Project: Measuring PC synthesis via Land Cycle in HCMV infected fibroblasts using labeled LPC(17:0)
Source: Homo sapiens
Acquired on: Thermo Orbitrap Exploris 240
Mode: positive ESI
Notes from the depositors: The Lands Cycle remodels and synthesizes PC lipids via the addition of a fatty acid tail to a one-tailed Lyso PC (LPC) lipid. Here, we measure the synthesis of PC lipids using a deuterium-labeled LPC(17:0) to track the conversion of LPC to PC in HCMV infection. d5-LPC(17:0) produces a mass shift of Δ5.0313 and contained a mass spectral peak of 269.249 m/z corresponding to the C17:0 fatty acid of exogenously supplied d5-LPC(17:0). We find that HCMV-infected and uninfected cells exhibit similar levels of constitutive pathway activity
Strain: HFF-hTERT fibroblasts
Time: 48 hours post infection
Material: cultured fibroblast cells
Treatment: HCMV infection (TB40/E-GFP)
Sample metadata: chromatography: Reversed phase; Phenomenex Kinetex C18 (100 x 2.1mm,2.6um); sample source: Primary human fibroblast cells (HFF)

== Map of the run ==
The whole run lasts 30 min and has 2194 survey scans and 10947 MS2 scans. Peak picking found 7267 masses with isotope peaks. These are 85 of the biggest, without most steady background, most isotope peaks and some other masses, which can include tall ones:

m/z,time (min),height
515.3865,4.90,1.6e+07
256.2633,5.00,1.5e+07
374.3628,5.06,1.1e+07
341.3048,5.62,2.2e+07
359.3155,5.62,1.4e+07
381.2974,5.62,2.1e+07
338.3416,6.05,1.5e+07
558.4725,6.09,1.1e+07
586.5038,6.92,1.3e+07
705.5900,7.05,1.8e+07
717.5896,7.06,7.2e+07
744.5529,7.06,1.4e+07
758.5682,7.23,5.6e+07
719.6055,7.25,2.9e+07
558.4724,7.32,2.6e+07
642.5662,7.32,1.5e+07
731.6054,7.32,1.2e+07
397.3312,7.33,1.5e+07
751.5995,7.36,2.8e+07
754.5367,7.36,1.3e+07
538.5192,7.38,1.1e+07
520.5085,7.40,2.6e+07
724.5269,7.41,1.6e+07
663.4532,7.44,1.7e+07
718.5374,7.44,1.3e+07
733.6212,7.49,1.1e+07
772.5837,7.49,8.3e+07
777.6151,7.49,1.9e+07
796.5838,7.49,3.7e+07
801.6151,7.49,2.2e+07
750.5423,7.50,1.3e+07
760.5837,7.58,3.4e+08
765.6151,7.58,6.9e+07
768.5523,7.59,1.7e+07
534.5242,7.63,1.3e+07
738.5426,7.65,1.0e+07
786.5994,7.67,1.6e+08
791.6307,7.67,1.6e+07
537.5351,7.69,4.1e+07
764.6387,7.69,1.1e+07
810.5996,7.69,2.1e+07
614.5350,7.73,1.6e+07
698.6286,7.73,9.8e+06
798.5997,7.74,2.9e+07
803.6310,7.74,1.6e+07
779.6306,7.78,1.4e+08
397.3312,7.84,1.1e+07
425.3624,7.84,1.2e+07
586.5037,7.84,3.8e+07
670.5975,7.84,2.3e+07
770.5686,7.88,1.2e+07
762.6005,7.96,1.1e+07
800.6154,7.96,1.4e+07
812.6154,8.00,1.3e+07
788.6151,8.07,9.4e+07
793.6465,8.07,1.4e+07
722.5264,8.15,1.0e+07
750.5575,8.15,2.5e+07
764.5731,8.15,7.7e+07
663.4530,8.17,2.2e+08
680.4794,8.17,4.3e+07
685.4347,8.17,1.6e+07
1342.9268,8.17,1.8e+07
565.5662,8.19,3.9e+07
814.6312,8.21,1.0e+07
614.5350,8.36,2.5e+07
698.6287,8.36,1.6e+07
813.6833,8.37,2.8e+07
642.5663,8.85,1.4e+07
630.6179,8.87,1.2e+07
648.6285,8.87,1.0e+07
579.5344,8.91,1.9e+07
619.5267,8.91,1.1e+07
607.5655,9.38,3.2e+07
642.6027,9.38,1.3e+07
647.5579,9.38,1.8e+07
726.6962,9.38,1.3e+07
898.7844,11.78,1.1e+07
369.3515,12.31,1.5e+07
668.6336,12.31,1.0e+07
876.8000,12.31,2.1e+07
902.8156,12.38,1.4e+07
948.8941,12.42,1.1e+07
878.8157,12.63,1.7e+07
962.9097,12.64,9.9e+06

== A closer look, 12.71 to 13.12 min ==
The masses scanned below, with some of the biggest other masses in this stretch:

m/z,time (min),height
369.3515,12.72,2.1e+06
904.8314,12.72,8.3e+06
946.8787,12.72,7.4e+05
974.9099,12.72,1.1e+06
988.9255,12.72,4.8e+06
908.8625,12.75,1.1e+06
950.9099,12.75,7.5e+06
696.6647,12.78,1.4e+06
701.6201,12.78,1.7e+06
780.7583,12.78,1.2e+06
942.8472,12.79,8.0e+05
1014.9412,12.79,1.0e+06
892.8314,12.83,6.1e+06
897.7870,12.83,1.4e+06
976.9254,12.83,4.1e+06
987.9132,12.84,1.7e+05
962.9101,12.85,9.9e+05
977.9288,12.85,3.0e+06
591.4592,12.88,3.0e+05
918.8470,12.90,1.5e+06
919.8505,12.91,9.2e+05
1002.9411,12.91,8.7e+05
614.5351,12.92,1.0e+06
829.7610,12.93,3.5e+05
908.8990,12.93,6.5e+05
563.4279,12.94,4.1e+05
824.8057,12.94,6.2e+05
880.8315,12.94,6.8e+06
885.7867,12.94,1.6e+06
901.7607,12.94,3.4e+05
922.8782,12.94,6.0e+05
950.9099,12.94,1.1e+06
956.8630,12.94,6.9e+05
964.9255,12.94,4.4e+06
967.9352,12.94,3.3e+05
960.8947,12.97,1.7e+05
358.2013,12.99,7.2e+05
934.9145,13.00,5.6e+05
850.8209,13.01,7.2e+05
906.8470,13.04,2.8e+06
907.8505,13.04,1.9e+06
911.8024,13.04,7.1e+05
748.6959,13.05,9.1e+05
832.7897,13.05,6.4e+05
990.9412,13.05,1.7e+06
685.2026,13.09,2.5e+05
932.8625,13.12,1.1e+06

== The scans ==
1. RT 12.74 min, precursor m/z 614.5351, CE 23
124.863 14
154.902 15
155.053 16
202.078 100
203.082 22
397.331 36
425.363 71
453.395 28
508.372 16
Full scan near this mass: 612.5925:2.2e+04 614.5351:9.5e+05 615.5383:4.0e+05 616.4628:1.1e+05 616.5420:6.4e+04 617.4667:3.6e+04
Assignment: The ion is C36H72NO6+.

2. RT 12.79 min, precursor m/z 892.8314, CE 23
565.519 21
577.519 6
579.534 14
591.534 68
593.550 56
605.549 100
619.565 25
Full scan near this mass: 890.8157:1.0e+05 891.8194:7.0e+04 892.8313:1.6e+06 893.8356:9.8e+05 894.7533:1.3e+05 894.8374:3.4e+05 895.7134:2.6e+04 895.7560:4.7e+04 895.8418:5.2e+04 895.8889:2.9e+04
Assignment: Lipid: TG 53:1 (C56H106O6, [M+NH4]+). Only the total of carbons and double bonds is known.
Fragment ions: 565.519 C36H69O4+ | 577.519 C37H69O4+ | 579.534 C37H71O4+ | 591.534 C38H71O4+ | 593.550 C38H73O4+ | 605.549 C39H73O4+ | 619.565 C40H75O4+

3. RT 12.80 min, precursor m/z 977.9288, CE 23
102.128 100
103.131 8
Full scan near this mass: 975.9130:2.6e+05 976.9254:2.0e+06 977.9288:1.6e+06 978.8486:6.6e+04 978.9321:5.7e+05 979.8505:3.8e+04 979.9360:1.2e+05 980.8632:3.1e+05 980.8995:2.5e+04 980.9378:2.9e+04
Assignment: Tentative composition C62H122NO6+. What was isolated is the M+1 isotope of that ion.

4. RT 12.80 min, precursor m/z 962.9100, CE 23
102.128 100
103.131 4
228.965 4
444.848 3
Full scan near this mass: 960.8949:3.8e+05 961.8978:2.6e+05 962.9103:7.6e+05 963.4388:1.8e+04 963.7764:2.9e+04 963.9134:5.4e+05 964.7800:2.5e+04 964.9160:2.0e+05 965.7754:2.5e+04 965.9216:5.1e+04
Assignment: Tentative composition C61H120NO6+. This scan alone may not settle the call.

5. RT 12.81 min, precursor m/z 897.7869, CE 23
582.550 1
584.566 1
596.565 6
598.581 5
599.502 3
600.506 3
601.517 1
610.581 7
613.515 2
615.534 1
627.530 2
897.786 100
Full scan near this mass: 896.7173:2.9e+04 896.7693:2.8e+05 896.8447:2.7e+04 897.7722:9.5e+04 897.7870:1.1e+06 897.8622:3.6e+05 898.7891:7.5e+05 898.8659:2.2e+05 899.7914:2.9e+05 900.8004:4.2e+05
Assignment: Comes out with scan 2, and the two masses fit one molecule, C56H106O6, as [M+NH4]+ there and [M+Na]+ here. The ion is then C56H106NaO6+.

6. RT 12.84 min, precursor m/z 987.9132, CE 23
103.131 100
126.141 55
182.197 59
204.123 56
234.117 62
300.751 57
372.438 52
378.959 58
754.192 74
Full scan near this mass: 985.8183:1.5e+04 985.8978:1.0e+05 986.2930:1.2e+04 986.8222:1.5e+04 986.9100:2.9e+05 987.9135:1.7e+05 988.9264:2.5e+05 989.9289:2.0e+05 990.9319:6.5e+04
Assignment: Tentative composition C63H120NO6+. What was isolated is the M+1 isotope of that ion.

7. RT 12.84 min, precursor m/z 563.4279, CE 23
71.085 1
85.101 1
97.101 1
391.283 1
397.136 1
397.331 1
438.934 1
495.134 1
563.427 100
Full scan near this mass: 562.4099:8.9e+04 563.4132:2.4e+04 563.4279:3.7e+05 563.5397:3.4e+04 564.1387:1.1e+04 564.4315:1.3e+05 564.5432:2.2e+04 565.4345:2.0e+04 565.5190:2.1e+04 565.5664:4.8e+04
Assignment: Tentative composition C32H60NaO6+.
Fragment ions: 71.085 C5H11+ | 85.101 C6H13+ | 97.101 C7H13+ | 391.283 C22H40NaO4+ | 397.331 C24H45O4+ | 563.427 C32H60NaO6+ precursor

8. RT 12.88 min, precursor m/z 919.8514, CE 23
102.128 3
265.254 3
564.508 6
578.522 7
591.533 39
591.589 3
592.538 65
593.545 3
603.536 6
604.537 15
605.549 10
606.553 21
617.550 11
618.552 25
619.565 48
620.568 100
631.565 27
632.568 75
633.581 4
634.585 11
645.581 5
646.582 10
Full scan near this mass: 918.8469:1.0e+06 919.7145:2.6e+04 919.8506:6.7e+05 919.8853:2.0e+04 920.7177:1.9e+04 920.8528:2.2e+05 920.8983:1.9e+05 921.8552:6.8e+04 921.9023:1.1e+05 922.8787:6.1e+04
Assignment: The ion is C58H112NO6+. What was isolated is the M+1 isotope of that ion.

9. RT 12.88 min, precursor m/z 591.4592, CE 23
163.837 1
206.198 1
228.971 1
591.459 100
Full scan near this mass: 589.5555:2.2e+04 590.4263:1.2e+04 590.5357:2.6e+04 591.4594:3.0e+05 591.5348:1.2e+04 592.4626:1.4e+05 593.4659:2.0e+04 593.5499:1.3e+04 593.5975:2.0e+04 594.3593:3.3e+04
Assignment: The ion is C34H64NaO6+. Another ion of the same compound would help confirm this.

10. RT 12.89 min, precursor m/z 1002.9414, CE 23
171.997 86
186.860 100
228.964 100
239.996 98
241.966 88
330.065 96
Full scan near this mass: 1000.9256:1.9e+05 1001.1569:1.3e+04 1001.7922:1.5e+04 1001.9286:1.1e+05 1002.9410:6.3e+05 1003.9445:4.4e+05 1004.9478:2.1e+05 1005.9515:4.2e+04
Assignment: Tentative composition C64H124NO6+. Much of the strong signal is not assigned to this ion.

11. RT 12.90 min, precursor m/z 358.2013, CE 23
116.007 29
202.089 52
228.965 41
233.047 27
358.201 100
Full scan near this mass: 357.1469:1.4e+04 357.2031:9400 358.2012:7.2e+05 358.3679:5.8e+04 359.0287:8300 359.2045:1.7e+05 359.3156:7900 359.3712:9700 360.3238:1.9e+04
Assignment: Tentative composition C21H28NO4+.

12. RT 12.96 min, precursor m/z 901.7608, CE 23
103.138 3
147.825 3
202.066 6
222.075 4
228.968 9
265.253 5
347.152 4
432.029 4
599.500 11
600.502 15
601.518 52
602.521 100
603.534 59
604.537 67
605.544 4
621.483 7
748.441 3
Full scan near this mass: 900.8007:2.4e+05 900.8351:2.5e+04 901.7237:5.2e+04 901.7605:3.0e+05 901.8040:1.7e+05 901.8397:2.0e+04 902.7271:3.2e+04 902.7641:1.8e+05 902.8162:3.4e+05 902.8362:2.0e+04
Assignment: Tentative composition C55H106KO6+. Another ion of the same compound would help confirm this.

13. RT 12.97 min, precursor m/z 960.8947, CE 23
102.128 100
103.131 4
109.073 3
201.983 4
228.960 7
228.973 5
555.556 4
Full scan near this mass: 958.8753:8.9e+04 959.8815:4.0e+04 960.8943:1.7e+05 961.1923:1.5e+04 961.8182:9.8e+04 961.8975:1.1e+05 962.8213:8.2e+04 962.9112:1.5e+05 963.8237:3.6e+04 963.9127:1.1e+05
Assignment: Tentative composition C61H118NO6+. This scan alone may not settle the call.

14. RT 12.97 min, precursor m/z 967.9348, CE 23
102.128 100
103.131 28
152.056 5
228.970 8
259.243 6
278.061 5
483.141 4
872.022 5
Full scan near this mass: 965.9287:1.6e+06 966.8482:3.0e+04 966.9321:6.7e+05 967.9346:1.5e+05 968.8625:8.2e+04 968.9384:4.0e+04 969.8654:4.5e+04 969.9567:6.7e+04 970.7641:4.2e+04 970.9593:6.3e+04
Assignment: Tentative composition C60H123N2O6+. Another ion of the same compound would help confirm this.
Fragment ions: 102.128 C6H16N+

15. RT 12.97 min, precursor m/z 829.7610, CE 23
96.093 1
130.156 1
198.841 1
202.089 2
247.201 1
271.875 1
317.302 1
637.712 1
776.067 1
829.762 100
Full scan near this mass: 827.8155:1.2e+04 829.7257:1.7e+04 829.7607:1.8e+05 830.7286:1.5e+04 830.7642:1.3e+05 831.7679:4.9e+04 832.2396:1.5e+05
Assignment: The ion is C52H102NaO5+. Another ion of the same compound would help confirm this.

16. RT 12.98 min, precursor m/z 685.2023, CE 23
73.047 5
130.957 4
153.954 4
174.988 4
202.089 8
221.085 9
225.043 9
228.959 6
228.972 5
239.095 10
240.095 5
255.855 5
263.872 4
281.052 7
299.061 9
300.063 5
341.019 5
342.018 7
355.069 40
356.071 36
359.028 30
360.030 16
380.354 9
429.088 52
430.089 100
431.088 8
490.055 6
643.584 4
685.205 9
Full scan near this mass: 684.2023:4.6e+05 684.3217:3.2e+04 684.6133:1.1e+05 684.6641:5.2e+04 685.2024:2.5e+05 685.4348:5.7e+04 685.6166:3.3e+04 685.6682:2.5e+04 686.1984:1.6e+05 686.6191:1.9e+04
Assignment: Likely siloxane background ion. The spectrum may be mixed.

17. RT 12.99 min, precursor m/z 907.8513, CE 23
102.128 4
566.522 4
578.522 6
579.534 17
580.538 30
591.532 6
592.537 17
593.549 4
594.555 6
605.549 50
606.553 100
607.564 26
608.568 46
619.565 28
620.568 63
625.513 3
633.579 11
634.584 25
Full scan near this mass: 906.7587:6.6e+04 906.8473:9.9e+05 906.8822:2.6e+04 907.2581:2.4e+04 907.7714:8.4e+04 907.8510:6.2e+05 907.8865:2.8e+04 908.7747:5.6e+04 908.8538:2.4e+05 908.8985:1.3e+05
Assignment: The ion is C57H112NO6+. What was isolated is the M+1 isotope of that ion.

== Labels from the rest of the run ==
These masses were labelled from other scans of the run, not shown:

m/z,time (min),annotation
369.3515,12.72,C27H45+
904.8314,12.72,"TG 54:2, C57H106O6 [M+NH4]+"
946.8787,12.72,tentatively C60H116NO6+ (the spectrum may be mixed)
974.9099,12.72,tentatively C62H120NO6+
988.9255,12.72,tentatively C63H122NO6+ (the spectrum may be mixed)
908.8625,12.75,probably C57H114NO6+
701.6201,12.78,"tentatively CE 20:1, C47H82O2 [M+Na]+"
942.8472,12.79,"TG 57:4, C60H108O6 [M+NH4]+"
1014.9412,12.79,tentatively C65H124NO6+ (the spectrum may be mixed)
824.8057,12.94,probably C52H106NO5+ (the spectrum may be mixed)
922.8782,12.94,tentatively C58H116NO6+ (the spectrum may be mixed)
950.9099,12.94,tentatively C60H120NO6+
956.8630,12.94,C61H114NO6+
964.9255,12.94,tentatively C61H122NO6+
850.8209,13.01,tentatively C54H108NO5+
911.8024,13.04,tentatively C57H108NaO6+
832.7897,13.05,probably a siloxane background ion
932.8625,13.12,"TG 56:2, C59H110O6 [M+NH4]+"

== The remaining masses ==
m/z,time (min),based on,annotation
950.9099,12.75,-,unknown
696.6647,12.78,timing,probably [M+NH4]+ of the molecule that gives 701.6201 (tentatively CE 20:1)
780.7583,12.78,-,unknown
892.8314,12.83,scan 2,"TG 53:1, C56H106O6 [M+NH4]+"
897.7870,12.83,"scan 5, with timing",probably [M+Na]+ of the molecule that gives 892.8314 (TG 53:1)
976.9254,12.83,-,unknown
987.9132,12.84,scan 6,perhaps an isotope peak of C63H120NO6+
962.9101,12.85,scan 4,tentatively C61H120NO6+
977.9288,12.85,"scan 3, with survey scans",probably an isotope peak of 976.9254
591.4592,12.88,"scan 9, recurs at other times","probably C34H64NaO6+ (perhaps background, or a peak's tail)"
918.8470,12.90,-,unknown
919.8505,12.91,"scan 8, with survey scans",probably an isotope peak of 918.8470
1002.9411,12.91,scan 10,tentatively C64H124NO6+ (the spectrum may be mixed)
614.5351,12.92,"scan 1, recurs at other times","probably C36H72NO6+ (perhaps background, or a peak's tail)"
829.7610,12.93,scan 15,probably C52H102NaO5+
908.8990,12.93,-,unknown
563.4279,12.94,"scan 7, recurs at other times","tentatively C32H60NaO6+ (perhaps background, or a peak's tail)"
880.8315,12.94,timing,probably [M+NH4]+ of the molecule that gives 901.7607 (tentatively C55H106O6)
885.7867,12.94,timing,probably [M+Na]+ of the molecule that gives 901.7607 (tentatively C55H106O6)
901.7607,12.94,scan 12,"tentatively C55H106KO6+, which with 885.7867 and 880.8315 fits [M+K]+ of C55H106O6"
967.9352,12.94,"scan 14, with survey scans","probably an isotope peak of 964.9255, and not the ion that its scan alone suggests"
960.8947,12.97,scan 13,tentatively C61H118NO6+
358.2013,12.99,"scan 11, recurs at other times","tentatively C21H28NO4+ (perhaps background, or a peak's tail)"
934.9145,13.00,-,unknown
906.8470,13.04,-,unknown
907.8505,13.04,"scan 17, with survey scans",probably an isotope peak of 906.8470
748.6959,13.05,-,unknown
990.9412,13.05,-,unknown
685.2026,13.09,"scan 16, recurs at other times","probably a siloxane background ion (perhaps background, or a peak's tail)"

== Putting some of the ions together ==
- At 12.78 min, 2 masses probably come from one molecule, tentatively CE 20:1 (C47H82O2): 701.6201 [M+Na]+ and 696.6647 [M+NH4]+.
- At 12.83 min, 2 masses probably come from one molecule, TG 53:1 (C56H106O6): 892.8314 [M+NH4]+ and 897.7870 [M+Na]+.
- At 12.94 min, 3 masses probably come from one molecule, C55H106O6: 901.7607 [M+K]+, 885.7867 [M+Na]+ and 880.8315 [M+NH4]+.